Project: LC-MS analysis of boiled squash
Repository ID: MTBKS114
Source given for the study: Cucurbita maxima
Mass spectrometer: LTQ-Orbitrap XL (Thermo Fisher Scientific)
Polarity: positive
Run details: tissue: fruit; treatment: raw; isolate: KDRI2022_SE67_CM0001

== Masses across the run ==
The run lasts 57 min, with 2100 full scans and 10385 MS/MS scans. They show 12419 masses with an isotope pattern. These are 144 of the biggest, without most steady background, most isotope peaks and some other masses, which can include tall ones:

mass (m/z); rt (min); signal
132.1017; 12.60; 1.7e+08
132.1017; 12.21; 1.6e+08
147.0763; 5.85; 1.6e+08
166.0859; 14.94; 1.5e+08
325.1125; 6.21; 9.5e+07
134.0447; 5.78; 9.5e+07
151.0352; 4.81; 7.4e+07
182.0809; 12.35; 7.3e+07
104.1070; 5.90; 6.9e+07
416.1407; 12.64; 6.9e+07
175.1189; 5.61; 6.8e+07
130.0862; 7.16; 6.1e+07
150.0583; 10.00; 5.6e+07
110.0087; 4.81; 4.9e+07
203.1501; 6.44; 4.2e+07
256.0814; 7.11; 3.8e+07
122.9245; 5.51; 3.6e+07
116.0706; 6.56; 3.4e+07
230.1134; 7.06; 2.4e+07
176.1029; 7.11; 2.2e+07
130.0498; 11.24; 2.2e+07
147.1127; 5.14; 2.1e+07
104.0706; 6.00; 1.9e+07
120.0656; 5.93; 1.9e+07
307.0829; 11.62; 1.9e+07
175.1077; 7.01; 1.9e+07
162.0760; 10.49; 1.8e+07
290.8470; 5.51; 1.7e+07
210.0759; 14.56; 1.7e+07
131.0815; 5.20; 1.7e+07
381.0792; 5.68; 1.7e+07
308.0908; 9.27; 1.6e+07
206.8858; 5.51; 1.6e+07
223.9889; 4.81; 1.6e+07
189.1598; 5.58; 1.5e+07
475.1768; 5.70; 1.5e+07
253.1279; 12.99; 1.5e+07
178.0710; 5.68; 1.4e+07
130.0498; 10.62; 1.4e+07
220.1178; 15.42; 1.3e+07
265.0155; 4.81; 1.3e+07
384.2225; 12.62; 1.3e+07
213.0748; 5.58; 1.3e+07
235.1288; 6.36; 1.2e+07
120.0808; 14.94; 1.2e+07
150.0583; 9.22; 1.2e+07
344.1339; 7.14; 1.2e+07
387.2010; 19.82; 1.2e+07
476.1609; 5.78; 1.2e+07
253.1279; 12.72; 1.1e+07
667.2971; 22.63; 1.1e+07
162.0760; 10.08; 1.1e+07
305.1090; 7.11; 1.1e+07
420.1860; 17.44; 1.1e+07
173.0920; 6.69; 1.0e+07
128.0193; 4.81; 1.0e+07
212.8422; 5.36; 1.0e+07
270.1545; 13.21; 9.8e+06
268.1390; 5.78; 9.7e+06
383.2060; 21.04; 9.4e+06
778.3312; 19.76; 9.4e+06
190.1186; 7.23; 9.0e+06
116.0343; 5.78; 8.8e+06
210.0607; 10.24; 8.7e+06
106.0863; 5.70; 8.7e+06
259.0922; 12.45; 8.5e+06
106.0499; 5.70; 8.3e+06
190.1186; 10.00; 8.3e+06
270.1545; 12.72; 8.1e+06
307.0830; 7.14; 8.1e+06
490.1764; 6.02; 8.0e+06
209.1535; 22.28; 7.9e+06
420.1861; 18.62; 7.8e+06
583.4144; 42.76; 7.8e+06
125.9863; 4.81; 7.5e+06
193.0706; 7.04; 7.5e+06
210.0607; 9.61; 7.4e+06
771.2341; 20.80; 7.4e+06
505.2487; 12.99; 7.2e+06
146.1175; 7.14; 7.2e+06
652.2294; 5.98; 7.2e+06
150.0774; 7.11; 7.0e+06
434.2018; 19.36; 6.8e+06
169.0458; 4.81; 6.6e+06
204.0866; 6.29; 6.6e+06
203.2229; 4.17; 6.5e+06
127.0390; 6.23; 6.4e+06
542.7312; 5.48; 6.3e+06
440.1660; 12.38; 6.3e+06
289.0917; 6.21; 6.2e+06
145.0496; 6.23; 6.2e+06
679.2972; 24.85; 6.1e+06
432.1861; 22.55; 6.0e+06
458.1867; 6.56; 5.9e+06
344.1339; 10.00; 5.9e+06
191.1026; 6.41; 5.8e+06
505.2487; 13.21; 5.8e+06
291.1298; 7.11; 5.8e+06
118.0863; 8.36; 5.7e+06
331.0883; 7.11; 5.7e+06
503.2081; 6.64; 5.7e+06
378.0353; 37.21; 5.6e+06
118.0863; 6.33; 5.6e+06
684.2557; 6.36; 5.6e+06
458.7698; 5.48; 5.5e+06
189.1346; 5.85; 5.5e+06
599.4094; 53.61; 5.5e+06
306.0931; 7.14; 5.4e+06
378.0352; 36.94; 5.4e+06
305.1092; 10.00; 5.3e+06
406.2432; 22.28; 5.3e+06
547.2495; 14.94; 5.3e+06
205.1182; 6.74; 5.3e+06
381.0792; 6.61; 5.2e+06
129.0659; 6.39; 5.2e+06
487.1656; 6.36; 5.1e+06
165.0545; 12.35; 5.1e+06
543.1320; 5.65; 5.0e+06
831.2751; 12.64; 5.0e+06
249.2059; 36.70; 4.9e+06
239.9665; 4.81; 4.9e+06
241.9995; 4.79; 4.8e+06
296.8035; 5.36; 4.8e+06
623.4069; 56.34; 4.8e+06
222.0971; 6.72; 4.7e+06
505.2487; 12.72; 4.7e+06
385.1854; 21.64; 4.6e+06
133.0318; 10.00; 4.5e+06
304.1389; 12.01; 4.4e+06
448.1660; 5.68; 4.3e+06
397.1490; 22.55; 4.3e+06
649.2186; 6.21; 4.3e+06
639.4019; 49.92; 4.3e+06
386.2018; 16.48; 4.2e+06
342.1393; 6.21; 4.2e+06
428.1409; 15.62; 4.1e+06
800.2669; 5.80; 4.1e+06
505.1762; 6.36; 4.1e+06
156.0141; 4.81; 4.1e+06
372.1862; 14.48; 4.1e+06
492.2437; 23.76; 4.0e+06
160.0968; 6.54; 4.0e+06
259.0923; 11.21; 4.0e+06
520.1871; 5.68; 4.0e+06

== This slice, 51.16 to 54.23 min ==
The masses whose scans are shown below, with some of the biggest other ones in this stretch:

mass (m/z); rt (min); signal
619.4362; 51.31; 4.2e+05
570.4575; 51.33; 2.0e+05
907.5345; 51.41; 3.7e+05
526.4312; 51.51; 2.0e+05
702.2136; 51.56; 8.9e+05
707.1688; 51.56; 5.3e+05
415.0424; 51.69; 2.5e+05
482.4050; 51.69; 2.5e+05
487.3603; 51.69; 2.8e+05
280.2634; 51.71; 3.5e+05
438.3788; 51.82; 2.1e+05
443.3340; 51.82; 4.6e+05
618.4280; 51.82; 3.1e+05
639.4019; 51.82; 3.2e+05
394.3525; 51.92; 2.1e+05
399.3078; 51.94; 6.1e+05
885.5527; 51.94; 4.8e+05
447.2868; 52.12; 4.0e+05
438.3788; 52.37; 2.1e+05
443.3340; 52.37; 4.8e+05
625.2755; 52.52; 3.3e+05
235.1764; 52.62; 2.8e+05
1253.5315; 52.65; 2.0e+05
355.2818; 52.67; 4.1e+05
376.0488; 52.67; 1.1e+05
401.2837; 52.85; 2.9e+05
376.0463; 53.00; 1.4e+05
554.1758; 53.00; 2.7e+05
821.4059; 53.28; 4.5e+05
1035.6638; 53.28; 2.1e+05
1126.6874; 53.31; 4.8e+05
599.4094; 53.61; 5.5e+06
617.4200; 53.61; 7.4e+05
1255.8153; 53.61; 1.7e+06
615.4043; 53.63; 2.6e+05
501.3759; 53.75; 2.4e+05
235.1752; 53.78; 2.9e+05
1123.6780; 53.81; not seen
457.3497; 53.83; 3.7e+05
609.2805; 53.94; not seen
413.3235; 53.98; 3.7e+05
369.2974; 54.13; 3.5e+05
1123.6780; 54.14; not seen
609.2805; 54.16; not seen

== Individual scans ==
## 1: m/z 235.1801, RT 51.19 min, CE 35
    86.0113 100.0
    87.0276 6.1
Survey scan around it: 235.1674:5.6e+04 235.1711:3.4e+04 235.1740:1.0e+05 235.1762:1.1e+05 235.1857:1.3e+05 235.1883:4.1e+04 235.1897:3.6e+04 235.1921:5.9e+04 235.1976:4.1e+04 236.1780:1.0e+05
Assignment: Tentative composition C14H23N2O+. Some main peaks are unassigned, so the spectrum may be mixed.

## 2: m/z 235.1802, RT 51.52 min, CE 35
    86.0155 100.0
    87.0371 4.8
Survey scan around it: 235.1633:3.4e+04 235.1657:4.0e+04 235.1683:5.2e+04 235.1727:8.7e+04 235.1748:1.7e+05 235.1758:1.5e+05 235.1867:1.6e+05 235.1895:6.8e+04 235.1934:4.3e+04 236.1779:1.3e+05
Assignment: Tentative composition C14H23N2O+. Estimated probability 0.61.

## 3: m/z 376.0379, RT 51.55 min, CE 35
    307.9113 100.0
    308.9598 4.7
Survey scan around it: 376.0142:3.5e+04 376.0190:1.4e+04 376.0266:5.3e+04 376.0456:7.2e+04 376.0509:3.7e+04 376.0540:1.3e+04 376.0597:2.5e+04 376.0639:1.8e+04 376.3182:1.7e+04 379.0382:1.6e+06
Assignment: Tentative composition C15H17Cl3N3O2+. A better scan would help confirm this. Some main peaks are unassigned, so the spectrum may be mixed.

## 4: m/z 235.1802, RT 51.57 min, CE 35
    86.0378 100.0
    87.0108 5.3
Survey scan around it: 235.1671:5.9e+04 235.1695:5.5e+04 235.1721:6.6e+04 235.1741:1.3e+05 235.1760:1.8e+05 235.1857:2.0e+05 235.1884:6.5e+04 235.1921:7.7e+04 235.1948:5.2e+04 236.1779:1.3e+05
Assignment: Tentative composition C14H23N2O+. Some main peaks are unassigned, so the spectrum may be mixed.

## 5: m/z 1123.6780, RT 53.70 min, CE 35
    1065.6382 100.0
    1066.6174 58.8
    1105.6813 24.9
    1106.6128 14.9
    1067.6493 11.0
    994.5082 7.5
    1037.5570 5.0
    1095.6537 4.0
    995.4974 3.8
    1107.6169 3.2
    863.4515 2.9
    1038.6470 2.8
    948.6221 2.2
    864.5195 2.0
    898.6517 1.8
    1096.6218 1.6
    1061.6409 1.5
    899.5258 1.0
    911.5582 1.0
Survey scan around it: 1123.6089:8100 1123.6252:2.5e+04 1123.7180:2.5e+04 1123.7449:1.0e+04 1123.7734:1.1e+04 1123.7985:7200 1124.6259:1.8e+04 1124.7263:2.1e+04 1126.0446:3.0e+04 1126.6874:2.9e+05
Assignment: Tentative composition C60H92N8NaO11+. A better scan would help confirm this.

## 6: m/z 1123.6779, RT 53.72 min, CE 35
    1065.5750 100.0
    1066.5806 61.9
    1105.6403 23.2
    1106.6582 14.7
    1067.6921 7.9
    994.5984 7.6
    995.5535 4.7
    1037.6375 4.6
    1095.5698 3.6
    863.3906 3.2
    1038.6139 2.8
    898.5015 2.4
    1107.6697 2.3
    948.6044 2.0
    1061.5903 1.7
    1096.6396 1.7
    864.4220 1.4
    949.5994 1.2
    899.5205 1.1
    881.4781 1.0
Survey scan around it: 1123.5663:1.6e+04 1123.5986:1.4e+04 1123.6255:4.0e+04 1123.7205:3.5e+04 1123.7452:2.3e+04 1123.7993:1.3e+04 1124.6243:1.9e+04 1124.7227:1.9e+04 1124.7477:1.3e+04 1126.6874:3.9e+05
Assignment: Tentative composition C60H92N8NaO11+. A better scan would help confirm this. Some main peaks are unassigned, so the spectrum may be mixed.

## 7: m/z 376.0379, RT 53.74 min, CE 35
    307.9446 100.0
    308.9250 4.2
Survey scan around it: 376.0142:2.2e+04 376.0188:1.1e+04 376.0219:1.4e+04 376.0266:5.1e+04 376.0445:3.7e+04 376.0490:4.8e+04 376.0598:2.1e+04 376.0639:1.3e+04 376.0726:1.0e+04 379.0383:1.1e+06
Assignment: Tentative composition C15H17Cl3N3O2+. A better scan would help confirm this. Some main peaks are unassigned, so the spectrum may be mixed.

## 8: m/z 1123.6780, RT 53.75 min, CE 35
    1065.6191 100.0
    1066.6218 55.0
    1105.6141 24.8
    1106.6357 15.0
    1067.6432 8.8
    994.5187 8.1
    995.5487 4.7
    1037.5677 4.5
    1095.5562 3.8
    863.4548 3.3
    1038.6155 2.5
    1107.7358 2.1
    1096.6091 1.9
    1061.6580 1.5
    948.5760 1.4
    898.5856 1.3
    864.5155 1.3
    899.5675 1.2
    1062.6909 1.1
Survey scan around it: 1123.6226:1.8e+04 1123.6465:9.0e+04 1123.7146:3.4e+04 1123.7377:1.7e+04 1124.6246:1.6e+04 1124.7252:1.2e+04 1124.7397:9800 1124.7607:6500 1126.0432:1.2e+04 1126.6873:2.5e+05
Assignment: C60H92N8NaO11+; most likely C60H92N8O11 as [M+Na]+. No structure assigned. A better scan would help confirm this. Estimated probability 0.81.
Ranked candidates for C60H92N8O11 [M+Na]+: Aureobasidin A, CCC(C)C1NC(=O)C2CCCN2C(=O)C(Cc2ccccc2)N(C)C(=O)C(Cc2ccccc2)NC(=O)C(C(C)C)N(C)C(=O)C(C(C)CC)OC(=O)C(C(C)(C)O)N(C)C(=O)C(CC(C)C)NC(=O)C(C(C)C)N(C)C1=O (29%) | not listed (71%)
Assigned peaks: 1066.6218: C57H85N7NaO11+ (C3H7N lost) | 1065.6191: C58H86N6NaO11+ (C2H6N2 lost) | 1037.5677: C54H78N8NaO11+ (C6H14 lost) | 994.5187: C52H73N7NaO11+

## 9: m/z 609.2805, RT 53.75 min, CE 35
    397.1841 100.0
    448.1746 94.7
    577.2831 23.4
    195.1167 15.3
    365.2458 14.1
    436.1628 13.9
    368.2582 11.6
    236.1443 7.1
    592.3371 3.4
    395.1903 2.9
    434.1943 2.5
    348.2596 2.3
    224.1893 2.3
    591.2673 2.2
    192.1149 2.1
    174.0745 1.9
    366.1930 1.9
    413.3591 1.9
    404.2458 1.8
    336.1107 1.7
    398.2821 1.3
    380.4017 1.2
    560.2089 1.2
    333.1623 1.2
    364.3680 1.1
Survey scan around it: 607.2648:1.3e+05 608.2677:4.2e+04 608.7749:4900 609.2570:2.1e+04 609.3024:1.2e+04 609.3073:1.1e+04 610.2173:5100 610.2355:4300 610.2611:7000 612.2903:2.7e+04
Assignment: [M+H]+ of C33H40N2O9; best candidate, uncertain: Reserpine, COC(=O)C1C2CC3c4[nH]c5cc(OC)ccc5c4CCN3CC2CC(OC(=O)c2cc(OC)c(OC)c(OC)c2)C1OC. A better scan would help confirm this. Estimated probability 0.51.
Ranked candidates for C33H40N2O9 [M+H]+: Reserpine, COC(=O)C1C2CC3c4[nH]c5cc(OC)ccc5c4CCN3CC2CC(OC(=O)c2cc(OC)c(OC)c(OC)c2)C1OC (51%) | Methoserpidine, COC(=O)C1C2CC3c4[nH]c5ccc(OC)cc5c4CCN3CC2CC(OC(=O)c2cc(OC)c(OC)c(OC)c2)C1OC (13%) | not listed (36%)
Assigned peaks: 448.1746: C26H26NO6+ | 397.1841: C20H29O8+ | 368.2582: C24H34NO2+ | 236.1443: C17H18N+ | 195.1167: C15H15+

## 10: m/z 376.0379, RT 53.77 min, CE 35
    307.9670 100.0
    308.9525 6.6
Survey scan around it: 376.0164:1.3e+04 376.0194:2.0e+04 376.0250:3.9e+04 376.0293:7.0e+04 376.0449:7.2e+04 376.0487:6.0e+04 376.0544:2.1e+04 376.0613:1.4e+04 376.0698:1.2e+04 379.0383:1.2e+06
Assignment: Likely Prochloraz, CCCN(CCOc1c(Cl)cc(Cl)cc1Cl)C(=O)n1ccnc1 (C15H16Cl3N3O2, [M+H]+). A better scan would help confirm this. Estimated probability 0.82.
Ranked candidates for C15H16Cl3N3O2 [M+H]+: Prochloraz, CCCN(CCOc1c(Cl)cc(Cl)cc1Cl)C(=O)n1ccnc1 (82%) | not listed (18%)

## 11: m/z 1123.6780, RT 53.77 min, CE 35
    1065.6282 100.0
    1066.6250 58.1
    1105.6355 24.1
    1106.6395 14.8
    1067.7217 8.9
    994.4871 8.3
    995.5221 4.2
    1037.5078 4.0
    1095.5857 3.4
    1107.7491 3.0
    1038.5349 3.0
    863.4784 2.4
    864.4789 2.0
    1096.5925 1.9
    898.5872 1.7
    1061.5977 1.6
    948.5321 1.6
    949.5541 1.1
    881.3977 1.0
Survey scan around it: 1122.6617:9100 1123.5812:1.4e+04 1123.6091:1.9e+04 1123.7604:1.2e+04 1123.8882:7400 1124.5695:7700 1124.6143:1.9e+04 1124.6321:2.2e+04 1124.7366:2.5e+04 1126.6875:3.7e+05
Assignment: C60H92N8NaO11+; most likely C60H92N8O11 as [M+Na]+. No structure assigned. A better scan would help confirm this. Estimated probability 0.81.
Ranked candidates for C60H92N8O11 [M+Na]+: Aureobasidin A, CCC(C)C1NC(=O)C2CCCN2C(=O)C(Cc2ccccc2)N(C)C(=O)C(Cc2ccccc2)NC(=O)C(C(C)C)N(C)C(=O)C(C(C)CC)OC(=O)C(C(C)(C)O)N(C)C(=O)C(CC(C)C)NC(=O)C(C(C)C)N(C)C1=O (29%) | not listed (71%)
Assigned peaks: 1066.6250: C57H85N7NaO11+ (C3H7N lost) | 995.5221: C51H72N8NaO11+

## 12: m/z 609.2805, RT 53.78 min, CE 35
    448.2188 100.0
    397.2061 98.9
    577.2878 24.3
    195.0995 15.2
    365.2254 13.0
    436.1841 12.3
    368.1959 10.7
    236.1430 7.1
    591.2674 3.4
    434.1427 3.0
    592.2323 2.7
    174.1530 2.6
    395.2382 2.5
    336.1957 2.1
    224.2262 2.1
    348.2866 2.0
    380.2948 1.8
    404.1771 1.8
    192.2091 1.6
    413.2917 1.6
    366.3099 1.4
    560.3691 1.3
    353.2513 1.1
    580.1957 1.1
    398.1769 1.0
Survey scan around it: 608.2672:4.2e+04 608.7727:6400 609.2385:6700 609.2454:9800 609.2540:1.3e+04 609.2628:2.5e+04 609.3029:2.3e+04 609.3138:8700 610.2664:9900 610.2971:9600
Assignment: [M+H]+ of C33H40N2O9; a weak lead is Reserpine, COC(=O)C1C2CC3c4[nH]c5cc(OC)ccc5c4CCN3CC2CC(OC(=O)c2cc(OC)c(OC)c(OC)c2)C1OC or something close to it. Estimated probability 0.52.
Ranked candidates for C33H40N2O9 [M+H]+: Reserpine, COC(=O)C1C2CC3c4[nH]c5cc(OC)ccc5c4CCN3CC2CC(OC(=O)c2cc(OC)c(OC)c(OC)c2)C1OC (32%) | Methoserpidine, COC(=O)C1C2CC3c4[nH]c5ccc(OC)cc5c4CCN3CC2CC(OC(=O)c2cc(OC)c(OC)c(OC)c2)C1OC (9%) | not listed (59%)
Assigned peaks: 236.1430: C17H18N+

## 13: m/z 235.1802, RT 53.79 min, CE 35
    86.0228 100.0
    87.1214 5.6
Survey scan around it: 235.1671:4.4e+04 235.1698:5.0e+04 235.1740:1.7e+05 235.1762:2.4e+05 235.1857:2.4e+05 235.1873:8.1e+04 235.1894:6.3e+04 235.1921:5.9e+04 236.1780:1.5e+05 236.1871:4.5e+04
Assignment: Tentative composition C14H23N2O+. Some main peaks are unassigned, so the spectrum may be mixed.

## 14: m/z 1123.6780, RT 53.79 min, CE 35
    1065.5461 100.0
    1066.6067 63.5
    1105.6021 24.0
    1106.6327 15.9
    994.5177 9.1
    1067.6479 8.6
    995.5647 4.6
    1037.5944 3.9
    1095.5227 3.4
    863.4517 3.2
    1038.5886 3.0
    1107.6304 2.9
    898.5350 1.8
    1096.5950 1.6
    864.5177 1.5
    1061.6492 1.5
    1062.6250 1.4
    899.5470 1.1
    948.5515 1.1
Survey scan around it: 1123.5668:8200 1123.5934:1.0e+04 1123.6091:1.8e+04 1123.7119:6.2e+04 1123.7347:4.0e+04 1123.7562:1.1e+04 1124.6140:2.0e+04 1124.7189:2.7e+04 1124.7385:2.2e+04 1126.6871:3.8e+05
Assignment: Tentative composition C60H92N8NaO11+. A better scan would help confirm this. Some main peaks are unassigned, so the spectrum may be mixed.

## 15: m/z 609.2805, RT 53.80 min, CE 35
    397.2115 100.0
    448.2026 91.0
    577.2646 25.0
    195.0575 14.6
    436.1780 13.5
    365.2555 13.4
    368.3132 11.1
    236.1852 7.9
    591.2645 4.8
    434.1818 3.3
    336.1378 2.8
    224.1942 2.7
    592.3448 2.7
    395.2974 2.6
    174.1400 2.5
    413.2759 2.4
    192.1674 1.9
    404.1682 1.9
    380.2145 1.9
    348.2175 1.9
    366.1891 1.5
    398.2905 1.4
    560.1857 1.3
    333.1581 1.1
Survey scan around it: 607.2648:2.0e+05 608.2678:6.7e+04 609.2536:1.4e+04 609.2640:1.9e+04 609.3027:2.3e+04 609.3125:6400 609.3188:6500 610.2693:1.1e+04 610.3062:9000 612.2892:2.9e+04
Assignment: [M+H]+ of C33H40N2O9; a weak lead is Reserpine, COC(=O)C1C2CC3c4[nH]c5cc(OC)ccc5c4CCN3CC2CC(OC(=O)c2cc(OC)c(OC)c(OC)c2)C1OC or something close to it. Estimated probability 0.67. Likely class: Corynanthean-type alkaloids.
Ranked candidates for C33H40N2O9 [M+H]+: Reserpine, COC(=O)C1C2CC3c4[nH]c5cc(OC)ccc5c4CCN3CC2CC(OC(=O)c2cc(OC)c(OC)c(OC)c2)C1OC (44%) | Methoserpidine, COC(=O)C1C2CC3c4[nH]c5ccc(OC)cc5c4CCN3CC2CC(OC(=O)c2cc(OC)c(OC)c(OC)c2)C1OC (17%) | COC(=O)C1C2CC3c4[nH]c5cc(CO)ccc5c4CCN3CC2CC(OC(=O)c2cc(OC)c(OC)c(OC)c2)C1OC (4%) | COc1cc(C(=O)OC2CC3CN4CCc5c([nH]c6cc(CO)ccc56)C4CC3C(COC=O)C2OC)cc(OC)c1OC (3%) | not listed (32%)
Assigned peaks: 591.2645: C33H39N2O8+ (H2O lost) | 436.1780: C25H26NO6+ | 397.2115: C23H29N2O4+ | 236.1852: C11H26NO4+

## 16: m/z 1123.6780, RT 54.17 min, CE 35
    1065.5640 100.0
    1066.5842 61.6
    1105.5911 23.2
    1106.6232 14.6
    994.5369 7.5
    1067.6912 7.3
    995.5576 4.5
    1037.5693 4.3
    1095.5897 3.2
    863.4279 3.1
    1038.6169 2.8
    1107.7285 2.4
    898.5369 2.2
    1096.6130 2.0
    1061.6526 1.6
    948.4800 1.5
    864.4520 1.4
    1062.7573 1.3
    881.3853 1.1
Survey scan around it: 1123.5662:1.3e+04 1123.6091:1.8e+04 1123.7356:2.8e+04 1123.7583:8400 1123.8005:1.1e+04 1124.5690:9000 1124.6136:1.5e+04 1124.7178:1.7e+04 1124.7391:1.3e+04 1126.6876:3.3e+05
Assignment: Tentative composition C60H92N8NaO11+. A better scan would help confirm this. Some main peaks are unassigned, so the spectrum may be mixed.

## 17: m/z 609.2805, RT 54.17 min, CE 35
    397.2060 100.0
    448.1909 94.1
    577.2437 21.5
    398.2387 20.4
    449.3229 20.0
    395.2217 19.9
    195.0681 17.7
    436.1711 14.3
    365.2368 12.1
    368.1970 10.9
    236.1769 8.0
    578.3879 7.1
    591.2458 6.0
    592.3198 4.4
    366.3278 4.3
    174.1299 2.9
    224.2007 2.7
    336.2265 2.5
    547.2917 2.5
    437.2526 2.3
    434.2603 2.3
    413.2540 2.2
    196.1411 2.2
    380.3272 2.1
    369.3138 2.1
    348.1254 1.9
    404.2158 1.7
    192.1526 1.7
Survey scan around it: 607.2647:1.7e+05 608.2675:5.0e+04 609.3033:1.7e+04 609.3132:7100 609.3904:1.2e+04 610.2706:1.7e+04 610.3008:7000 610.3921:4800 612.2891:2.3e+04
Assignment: [M+H]+ of C33H40N2O9; best candidate, uncertain: Reserpine, COC(=O)C1C2CC3c4[nH]c5cc(OC)ccc5c4CCN3CC2CC(OC(=O)c2cc(OC)c(OC)c(OC)c2)C1OC. Estimated probability 0.56.
Ranked candidates for C33H40N2O9 [M+H]+: Reserpine, COC(=O)C1C2CC3c4[nH]c5cc(OC)ccc5c4CCN3CC2CC(OC(=O)c2cc(OC)c(OC)c(OC)c2)C1OC (56%) | Methoserpidine, COC(=O)C1C2CC3c4[nH]c5ccc(OC)cc5c4CCN3CC2CC(OC(=O)c2cc(OC)c(OC)c(OC)c2)C1OC (19%) | not listed (25%)
Assigned peaks: 448.1909: C30H26NO3+ | 395.2217: C25H31O4+

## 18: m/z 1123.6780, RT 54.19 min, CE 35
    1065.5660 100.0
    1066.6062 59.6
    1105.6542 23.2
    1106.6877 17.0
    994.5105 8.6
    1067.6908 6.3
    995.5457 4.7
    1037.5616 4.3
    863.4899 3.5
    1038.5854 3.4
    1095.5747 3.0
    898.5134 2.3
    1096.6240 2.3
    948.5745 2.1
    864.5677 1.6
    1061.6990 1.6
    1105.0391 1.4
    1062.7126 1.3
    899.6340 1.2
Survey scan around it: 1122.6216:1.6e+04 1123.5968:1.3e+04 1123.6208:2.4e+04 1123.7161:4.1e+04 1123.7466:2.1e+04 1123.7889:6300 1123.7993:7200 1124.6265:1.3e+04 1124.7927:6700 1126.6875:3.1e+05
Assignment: Tentative composition C60H92N8NaO11+. A better scan would help confirm this. Some main peaks are unassigned, so the spectrum may be mixed.

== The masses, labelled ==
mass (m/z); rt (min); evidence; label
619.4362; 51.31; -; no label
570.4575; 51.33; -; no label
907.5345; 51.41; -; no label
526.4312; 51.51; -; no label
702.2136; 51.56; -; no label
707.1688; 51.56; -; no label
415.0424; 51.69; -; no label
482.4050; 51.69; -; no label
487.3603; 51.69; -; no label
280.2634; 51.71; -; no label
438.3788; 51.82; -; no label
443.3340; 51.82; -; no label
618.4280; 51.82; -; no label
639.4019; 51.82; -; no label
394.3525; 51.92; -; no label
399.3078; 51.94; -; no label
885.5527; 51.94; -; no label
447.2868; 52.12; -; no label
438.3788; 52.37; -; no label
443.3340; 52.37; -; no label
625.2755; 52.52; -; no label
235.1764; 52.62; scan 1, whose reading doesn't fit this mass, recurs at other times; no label (perhaps background, or a peak's tail)
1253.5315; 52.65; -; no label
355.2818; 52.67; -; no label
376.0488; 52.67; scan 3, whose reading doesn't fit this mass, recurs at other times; no label (perhaps background, or a peak's tail)
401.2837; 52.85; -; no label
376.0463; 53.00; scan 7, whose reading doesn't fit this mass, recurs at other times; no label (perhaps background, or a peak's tail)
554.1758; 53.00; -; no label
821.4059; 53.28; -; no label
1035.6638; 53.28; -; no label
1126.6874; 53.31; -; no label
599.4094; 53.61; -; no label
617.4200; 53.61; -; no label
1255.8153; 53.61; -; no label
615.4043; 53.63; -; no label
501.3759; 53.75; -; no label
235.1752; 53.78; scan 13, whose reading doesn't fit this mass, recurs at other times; no label (perhaps background, or a peak's tail)
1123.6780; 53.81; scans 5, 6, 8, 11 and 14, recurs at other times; probably C60H92N8O11 [M+Na]+ (not in the survey scan, so doubtful) (perhaps background, or a peak's tail)
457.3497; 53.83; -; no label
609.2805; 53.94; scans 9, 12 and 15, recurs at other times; tentatively Reserpine, C33H40N2O9 [M+H]+, often an added standard (not in the survey scan, so doubtful) (perhaps background, or a peak's tail)
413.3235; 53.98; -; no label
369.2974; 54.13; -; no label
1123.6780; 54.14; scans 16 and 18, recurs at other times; tentatively C60H92N8NaO11+ (the spectrum may be mixed) (not in the survey scan, so doubtful) (perhaps background, or a peak's tail)
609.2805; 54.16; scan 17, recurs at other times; tentatively Reserpine, C33H40N2O9 [M+H]+, often an added standard (not in the survey scan, so doubtful) (perhaps background, or a peak's tail)